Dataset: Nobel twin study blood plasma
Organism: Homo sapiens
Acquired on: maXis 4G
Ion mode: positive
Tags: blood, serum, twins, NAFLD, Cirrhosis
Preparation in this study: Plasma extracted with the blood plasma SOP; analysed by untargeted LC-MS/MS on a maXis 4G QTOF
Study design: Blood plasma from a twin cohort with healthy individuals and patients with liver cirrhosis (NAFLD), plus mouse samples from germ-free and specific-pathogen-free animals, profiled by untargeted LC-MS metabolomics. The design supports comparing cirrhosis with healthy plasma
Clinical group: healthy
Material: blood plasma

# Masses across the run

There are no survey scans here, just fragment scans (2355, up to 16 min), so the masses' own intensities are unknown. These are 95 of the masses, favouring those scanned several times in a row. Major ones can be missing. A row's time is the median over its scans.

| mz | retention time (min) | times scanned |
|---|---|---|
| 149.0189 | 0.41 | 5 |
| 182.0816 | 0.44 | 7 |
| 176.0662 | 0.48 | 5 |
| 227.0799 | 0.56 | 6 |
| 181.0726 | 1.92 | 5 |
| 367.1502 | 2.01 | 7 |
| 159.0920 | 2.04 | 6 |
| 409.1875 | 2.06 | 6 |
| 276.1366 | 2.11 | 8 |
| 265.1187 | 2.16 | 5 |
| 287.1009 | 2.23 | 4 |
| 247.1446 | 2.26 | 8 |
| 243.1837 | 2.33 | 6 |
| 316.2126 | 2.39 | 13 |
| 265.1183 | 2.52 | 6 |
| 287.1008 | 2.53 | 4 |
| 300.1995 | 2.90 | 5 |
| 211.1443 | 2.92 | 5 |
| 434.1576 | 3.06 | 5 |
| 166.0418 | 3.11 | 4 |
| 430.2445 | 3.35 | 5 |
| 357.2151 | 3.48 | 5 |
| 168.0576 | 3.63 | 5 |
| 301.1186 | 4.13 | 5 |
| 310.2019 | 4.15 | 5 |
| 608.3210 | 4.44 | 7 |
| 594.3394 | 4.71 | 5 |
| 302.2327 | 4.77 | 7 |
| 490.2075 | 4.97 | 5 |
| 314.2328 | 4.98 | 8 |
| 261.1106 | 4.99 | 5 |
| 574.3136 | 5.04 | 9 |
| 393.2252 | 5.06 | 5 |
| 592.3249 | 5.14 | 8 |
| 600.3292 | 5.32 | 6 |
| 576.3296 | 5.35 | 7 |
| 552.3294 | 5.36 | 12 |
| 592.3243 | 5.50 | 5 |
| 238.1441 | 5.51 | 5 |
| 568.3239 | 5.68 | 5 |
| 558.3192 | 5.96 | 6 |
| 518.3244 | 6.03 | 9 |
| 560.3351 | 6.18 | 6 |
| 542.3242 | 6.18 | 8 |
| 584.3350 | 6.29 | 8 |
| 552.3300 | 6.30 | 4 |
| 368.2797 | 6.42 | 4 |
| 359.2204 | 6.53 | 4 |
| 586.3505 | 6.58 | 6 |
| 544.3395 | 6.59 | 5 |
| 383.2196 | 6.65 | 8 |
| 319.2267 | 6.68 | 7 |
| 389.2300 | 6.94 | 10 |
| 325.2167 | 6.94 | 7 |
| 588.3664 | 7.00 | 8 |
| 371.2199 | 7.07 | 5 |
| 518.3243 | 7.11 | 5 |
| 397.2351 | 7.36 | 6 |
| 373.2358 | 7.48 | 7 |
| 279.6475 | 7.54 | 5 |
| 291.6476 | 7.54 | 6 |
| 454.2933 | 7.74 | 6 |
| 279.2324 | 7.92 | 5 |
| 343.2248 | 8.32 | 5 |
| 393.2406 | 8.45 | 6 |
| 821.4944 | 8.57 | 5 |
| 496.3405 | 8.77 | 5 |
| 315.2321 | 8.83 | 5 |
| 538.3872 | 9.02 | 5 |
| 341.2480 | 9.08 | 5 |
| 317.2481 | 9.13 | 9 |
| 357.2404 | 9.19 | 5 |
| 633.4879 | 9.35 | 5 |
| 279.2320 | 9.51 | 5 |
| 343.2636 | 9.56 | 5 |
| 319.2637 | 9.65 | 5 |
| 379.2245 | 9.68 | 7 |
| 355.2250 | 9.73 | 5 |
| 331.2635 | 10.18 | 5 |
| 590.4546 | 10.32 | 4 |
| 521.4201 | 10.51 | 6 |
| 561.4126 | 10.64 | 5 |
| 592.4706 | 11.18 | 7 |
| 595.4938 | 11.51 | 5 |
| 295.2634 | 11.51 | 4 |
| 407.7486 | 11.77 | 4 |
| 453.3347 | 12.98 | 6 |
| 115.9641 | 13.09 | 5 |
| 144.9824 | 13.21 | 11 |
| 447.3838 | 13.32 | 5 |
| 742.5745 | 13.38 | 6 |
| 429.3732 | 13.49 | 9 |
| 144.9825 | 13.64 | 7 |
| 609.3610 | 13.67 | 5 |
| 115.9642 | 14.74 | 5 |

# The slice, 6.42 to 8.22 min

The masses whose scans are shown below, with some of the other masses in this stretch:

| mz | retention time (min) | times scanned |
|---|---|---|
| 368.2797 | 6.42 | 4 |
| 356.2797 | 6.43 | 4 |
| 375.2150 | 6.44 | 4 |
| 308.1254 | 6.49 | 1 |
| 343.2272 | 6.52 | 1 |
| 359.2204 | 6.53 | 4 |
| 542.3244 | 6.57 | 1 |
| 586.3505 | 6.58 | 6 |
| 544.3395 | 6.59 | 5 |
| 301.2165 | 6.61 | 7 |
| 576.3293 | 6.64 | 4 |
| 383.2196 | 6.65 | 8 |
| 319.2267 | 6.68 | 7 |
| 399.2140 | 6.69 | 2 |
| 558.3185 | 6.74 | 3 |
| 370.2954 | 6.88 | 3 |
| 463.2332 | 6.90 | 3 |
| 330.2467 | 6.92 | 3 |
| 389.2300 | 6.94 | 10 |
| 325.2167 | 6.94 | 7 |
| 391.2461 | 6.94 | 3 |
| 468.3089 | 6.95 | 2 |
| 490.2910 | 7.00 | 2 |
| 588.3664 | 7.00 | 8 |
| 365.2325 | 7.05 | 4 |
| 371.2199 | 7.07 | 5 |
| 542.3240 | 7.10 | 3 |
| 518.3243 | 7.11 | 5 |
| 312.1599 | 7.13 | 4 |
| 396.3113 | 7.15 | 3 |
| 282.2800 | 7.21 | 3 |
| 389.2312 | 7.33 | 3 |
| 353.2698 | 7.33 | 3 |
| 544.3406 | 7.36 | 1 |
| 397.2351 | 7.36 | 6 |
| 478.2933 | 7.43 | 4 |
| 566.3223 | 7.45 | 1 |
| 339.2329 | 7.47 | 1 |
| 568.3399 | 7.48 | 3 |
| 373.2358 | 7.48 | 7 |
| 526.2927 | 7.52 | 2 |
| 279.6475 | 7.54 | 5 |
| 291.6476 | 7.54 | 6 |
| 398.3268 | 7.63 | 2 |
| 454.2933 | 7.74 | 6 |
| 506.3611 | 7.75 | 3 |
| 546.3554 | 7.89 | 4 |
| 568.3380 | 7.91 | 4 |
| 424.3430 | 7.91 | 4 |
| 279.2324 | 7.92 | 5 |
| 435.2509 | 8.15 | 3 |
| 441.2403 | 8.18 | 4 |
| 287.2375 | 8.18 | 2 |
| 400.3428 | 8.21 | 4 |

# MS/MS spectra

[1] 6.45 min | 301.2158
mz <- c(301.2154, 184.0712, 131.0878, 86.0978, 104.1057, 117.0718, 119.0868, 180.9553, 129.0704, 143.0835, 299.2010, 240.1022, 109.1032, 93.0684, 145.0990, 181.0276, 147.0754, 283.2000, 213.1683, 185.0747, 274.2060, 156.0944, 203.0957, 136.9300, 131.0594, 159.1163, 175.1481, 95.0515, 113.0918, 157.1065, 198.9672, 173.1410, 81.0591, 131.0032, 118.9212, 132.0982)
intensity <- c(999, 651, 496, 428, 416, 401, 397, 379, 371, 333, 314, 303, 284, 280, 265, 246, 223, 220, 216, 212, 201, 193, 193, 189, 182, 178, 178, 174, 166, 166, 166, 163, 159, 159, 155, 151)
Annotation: Mass differences fit HCN to 274.2060. Small ions: 129.0704 C10H9+.

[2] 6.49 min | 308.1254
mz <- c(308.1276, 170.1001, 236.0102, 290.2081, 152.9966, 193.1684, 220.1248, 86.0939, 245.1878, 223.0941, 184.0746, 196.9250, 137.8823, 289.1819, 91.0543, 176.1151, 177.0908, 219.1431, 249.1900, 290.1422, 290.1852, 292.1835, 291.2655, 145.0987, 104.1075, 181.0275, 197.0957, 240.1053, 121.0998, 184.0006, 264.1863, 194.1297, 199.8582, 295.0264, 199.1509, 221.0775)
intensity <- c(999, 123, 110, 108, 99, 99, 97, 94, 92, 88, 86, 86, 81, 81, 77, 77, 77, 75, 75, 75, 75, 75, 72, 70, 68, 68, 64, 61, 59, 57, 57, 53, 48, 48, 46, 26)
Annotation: Small ions: 104.1075 C5H14NO+, 91.0543 C7H7+. Commonly read as 104.1075 (choline), 91.0543 (benzyl or tropylium), though other structures fit.

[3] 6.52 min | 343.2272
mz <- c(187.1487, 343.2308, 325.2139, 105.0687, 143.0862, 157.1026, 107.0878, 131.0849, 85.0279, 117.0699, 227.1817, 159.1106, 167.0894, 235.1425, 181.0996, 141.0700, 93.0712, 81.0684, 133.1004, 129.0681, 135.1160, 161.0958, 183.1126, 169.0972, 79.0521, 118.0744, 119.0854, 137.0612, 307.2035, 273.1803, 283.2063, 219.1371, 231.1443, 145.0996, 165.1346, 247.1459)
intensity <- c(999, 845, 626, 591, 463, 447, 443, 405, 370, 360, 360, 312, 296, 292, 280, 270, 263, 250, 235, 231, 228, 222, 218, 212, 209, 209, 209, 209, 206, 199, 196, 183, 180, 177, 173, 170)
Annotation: Mass differences fit C2H4O2 to 283.2063. Small ions: 143.0862 C11H11+, 141.0700 C11H9+, 119.0854 C9H11+, 117.0699 C9H9+.

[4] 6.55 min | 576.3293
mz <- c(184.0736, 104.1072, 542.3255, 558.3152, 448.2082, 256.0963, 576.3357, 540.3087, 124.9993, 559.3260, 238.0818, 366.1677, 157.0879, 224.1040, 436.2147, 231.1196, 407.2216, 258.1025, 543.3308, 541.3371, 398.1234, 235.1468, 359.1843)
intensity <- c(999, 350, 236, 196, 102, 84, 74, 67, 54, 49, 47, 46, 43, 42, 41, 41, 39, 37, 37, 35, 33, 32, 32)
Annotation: Ion C28H51NO9P+, likely [M+H]+ of C28H50NO9P; structure open. Class: Glycerophospholipids.
Peak assignments:
  576.3357 = C28H51NO9P+ precursor
  540.3087 = C28H47NO7P+
  366.1677 = C15H29NO7P+
  256.0963 = C15H14NO3+
  184.0736 = C5H15NO4P+
  124.9993 = C2H6O4P+
  104.1072 = C5H14NO+

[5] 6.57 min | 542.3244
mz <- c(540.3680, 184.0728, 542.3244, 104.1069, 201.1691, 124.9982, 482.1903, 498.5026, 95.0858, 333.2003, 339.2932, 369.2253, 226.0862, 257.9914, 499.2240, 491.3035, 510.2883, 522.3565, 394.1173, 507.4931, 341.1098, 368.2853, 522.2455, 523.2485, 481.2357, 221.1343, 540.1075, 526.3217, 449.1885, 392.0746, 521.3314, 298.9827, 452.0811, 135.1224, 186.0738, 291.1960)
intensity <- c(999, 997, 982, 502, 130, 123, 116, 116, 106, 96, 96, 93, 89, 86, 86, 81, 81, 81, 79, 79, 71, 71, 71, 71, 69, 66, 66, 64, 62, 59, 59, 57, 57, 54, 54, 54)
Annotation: Lipid: LPC 20:5 (C28H48NO7P, [M+H]+).
Peak assignments:
  542.3244 = C28H49NO7P+ precursor
  291.1960 = C18H27O3+
  226.0862 = C14H12NO2+
  184.0728 = C5H15NO4P+
  104.1069 = C5H14NO+
  95.0858 = C7H11+

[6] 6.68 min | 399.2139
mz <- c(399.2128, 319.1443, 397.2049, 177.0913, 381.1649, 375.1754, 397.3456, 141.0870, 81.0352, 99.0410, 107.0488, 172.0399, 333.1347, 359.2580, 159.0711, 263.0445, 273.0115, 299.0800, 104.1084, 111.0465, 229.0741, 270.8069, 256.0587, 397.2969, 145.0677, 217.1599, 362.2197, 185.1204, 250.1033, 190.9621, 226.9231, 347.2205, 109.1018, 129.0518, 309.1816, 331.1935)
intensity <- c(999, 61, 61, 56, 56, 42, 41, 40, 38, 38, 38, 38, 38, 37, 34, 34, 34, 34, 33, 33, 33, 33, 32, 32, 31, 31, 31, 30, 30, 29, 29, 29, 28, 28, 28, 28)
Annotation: Tentative composition C22H32NaO5+. This scan alone may not settle the call.

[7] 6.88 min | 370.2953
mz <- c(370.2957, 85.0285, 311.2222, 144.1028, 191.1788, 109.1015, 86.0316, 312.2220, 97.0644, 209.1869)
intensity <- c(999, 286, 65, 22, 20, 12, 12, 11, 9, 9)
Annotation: Lipid: CAR 14:1 (C21H39NO4, [M+H]+). Double-bond position and branching are not determined.
Peak assignments:
  370.2957 = C21H40NO4+ precursor
  311.2222 = C18H31O4+
  191.1788 = C14H23+
  144.1028 = C7H14NO2+
  109.1015 = C8H13+
  85.0285 = C4H5O2+

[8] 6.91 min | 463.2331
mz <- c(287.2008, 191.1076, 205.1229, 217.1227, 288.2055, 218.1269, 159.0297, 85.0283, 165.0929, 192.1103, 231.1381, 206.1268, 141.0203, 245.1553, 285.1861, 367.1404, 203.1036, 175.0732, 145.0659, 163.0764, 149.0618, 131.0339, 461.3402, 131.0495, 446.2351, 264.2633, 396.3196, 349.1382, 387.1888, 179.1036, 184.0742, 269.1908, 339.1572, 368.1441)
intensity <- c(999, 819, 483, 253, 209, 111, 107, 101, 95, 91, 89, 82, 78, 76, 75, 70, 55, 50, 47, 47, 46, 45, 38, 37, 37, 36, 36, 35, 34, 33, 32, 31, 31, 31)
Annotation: The ion is C25H35O8+.
Peak assignments:
  367.1404 = C18H23O8+
  287.2008 = C19H27O2+
  285.1861 = C19H25O2+
  231.1381 = C15H19O2+
  217.1227 = C14H17O2+
  205.1229 = C13H17O2+
  191.1076 = C12H15O2+
  163.0764 = C10H11O2+
  159.0297 = C6H7O5+
  145.0659 = C10H9O+
  131.0339 = C5H7O4+
  85.0283 = C4H5O2+

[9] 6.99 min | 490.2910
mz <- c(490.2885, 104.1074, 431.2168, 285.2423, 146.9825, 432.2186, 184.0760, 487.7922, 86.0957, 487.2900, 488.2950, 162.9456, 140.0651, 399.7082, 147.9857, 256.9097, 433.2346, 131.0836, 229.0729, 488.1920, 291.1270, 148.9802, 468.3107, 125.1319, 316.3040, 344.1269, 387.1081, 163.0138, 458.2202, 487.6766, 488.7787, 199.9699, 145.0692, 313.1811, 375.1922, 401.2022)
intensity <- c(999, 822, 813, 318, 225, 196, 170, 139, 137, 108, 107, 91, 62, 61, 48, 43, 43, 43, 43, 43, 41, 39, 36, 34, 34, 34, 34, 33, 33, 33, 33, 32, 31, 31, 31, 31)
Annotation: [M+Na]+ of C22H46NO7P. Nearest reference: LPC 14:0; the fit is partial.
Peak assignments:
  490.2885 = C22H46NNaO7P+ precursor
  431.2168 = C19H37NaO7P+
  285.2423 = C17H33O3+
  184.0760 = C12H10NO+
  146.9825 = C2H5NaO4P+
  104.1074 = C5H14NO+
  86.0957 = C5H12N+

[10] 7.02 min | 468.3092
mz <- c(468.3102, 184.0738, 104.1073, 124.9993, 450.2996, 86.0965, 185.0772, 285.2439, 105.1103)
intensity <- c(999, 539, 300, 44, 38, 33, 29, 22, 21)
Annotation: Appears at about the same time as scan 9, and together they fit one molecule, C22H46NO7P, as [M+Na]+ there and [M+H]+ here. [M+H]+ of LPC 14:0, C22H46NO7P (rule-based lipid annotation).
Peak assignments:
  468.3102 = C22H47NO7P+ precursor
  450.2996 = C22H45NO6P+
  285.2439 = C17H33O3+
  184.0738 = C5H15NO4P+
  124.9993 = C2H6O4P+
  104.1073 = C5H14NO+
  86.0965 = C5H12N+

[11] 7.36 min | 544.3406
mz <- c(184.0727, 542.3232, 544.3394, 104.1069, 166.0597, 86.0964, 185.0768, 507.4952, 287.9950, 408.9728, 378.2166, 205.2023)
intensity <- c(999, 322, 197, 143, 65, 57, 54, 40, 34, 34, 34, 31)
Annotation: Lipid: LPC 20:4 (C28H50NO7P, [M+H]+).
Peak assignments:
  544.3394 = C28H51NO7P+ precursor
  184.0727 = C5H15NO4P+
  104.1069 = C5H14NO+
  86.0964 = C5H12N+

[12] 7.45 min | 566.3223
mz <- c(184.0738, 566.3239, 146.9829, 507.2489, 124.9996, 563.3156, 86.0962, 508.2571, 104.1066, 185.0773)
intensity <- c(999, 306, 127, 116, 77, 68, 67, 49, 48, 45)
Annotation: The ion is C28H50NNaO7P+.
Peak assignments:
  507.2489 = C25H41NaO7P+
  146.9829 = C2H5NaO4P+
  104.1066 = C5H14NO+
  86.0962 = C5H12N+

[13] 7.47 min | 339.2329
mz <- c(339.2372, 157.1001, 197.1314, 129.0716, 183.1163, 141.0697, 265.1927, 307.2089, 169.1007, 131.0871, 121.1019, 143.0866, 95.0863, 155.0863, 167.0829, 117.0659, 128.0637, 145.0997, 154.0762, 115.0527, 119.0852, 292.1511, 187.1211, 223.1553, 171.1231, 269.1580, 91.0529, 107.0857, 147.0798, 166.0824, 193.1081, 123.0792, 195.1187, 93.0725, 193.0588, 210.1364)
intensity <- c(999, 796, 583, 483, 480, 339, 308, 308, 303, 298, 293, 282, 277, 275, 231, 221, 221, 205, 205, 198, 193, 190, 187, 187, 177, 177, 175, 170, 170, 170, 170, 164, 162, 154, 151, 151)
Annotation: Small ions: 155.0863 C12H11+, 141.0697 C11H9+, 121.1019 C9H13+, 119.0852 C9H11+, 117.0659 C4H9N2O2+, 107.0857 C8H11+, 95.0863 C7H11+.

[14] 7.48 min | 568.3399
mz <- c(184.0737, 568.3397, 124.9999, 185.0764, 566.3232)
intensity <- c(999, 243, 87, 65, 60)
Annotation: The ion is C30H51NO7P+.
Peak assignments:
  568.3397 = C30H51NO7P+ precursor
  184.0737 = C5H15NO4P+
  124.9999 = C2H6O4P+

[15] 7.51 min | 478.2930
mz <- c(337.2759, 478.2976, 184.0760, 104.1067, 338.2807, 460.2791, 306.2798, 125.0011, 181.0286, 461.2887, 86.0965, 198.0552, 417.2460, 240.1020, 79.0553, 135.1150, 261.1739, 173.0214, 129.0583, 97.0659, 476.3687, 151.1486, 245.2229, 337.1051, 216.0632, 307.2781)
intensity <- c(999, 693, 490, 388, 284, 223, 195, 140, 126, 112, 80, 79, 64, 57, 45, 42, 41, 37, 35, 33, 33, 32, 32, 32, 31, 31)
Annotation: The ion is best explained as C23H45NO7P+.
Peak assignments:
  478.2976 = C23H45NO7P+ precursor
  306.2798 = C20H36NO+
  240.1020 = C15H14NO2+
  198.0552 = C12H8NO2+
  184.0760 = C12H10NO+
  104.1067 = C5H14NO+
  86.0965 = C5H12N+
  79.0553 = C6H7+

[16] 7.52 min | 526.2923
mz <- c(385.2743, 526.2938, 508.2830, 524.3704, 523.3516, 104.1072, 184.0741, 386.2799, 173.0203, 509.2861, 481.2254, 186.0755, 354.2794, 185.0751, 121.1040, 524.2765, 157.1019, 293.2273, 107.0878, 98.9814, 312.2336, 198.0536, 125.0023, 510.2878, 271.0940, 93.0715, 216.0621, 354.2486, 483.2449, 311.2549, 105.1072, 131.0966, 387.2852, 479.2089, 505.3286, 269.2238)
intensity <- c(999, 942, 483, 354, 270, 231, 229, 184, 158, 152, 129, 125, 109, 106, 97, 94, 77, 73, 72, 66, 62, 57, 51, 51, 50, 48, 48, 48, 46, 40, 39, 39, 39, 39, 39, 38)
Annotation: The ion is C27H45NO7P+. Class: Glycerophospholipids.
Peak assignments:
  526.2938 = C27H45NO7P+ precursor
  508.2830 = C27H43NO6P+
  385.2743 = C25H37O3+
  354.2794 = C24H36NO+
  312.2336 = C21H30NO+
  293.2273 = C22H29+
  271.0940 = C9H20O7P+
  198.0536 = C5H13NO5P+
  186.0755 = C8H12NO4+
  184.0741 = C5H15NO4P+
  173.0203 = C3H10O6P+
  157.1019 = C12H13+
  104.1072 = C5H14NO+

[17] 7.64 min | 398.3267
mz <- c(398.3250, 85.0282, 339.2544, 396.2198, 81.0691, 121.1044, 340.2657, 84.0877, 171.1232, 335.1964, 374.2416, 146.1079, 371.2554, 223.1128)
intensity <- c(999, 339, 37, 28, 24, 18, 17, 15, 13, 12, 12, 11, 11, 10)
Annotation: The ion is C23H44NO4+.
Peak assignments:
  398.3250 = C23H44NO4+ precursor
  339.2544 = C20H35O4+
  85.0282 = C4H5O2+
  81.0691 = C6H9+

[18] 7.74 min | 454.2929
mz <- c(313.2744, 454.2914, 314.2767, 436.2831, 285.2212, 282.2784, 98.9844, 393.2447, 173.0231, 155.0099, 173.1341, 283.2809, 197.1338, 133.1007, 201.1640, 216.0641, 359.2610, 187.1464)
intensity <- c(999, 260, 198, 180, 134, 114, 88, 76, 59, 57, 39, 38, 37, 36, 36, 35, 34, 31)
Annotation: Lipid: LPE 16:0 (C21H44NO7P, [M+H]+).
Peak assignments:
  454.2914 = C21H45NO7P+ precursor
  436.2831 = C21H43NO6P+
  313.2744 = C19H37O3+
  285.2212 = C20H29O+
  155.0099 = C3H8O5P+
  98.9844 = H4O4P+

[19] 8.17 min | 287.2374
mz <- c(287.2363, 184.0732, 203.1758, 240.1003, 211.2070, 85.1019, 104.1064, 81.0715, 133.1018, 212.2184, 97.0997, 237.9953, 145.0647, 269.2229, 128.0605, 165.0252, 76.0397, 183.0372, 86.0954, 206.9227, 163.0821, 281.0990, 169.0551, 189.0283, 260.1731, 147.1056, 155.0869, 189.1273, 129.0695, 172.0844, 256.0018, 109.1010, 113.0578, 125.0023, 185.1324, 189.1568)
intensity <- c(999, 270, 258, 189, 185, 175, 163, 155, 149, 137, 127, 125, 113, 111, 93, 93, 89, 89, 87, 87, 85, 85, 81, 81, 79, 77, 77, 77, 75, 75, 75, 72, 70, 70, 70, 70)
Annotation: Small ions: 133.1018 C10H13+, 129.0695 C10H9+, 109.1010 C8H13+, 85.1019 C6H13+, 76.0397 C2H6NO2+.

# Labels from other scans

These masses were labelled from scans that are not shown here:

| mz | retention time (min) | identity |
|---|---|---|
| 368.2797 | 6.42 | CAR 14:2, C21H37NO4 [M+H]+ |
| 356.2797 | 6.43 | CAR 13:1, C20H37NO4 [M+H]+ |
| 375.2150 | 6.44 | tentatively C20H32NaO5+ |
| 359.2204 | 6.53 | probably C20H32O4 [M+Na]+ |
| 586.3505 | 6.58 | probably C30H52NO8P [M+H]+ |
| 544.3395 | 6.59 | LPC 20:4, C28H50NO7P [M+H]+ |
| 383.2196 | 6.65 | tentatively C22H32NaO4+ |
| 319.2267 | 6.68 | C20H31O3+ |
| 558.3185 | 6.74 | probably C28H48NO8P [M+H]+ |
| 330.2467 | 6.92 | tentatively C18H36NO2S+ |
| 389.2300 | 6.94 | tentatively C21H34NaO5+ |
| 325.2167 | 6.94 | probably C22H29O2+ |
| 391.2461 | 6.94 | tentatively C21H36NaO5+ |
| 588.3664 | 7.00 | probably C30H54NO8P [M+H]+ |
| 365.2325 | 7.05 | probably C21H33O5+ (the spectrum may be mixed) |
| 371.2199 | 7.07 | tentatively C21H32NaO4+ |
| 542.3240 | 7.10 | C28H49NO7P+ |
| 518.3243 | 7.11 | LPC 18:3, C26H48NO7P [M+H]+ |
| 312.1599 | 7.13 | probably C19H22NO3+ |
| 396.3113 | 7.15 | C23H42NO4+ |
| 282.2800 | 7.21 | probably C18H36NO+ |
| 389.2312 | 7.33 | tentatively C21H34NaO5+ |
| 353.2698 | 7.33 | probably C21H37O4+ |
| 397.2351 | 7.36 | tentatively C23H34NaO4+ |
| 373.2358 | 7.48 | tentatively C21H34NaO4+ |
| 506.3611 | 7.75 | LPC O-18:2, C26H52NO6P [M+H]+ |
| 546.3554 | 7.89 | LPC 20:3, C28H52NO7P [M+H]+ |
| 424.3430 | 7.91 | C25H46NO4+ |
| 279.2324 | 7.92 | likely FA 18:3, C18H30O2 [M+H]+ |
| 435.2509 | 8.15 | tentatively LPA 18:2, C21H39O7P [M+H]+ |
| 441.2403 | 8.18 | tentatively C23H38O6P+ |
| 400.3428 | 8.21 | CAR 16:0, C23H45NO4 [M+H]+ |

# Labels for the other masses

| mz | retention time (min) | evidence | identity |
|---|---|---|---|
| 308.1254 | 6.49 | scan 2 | unlabelled |
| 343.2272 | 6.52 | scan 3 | unlabelled |
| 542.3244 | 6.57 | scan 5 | LPC 20:5, C28H48NO7P [M+H]+ |
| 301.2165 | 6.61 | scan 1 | unlabelled |
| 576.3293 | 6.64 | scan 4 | probably C28H50NO9P [M+H]+ |
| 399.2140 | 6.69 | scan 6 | tentatively C22H32NaO5+ |
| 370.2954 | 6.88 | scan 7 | CAR 14:1, C21H39NO4 [M+H]+ |
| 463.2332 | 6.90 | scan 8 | C25H35O8+ |
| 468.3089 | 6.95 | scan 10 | LPC 14:0, C22H46NO7P [M+H]+ |
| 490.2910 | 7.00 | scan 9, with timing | probably [M+Na]+ of the molecule that gives 468.3089 (LPC 14:0) |
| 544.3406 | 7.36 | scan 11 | LPC 20:4, C28H50NO7P [M+H]+ |
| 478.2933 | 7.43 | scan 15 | C23H45NO7P+ |
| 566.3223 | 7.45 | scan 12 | C28H50NNaO7P+ |
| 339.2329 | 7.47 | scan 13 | unlabelled |
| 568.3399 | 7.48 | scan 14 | C30H51NO7P+ |
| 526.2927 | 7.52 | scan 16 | C27H45NO7P+ |
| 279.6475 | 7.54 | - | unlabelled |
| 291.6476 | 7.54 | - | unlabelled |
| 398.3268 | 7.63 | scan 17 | C23H44NO4+ |
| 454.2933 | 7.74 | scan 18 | LPE 16:0, C21H44NO7P [M+H]+ |
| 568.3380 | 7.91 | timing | probably [M+Na]+ of the molecule that gives 546.3554 (LPC 20:3) |
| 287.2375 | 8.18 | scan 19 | unlabelled |

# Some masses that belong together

- At 6.95 min, 2 masses probably come from one molecule, LPC 14:0 (C22H46NO7P): 468.3089 [M+H]+ and 490.2910 [M+Na]+.
- At 7.89 min, 2 masses probably come from one molecule, LPC 20:3 (C28H52NO7P): 546.3554 [M+H]+ and 568.3380 [M+Na]+.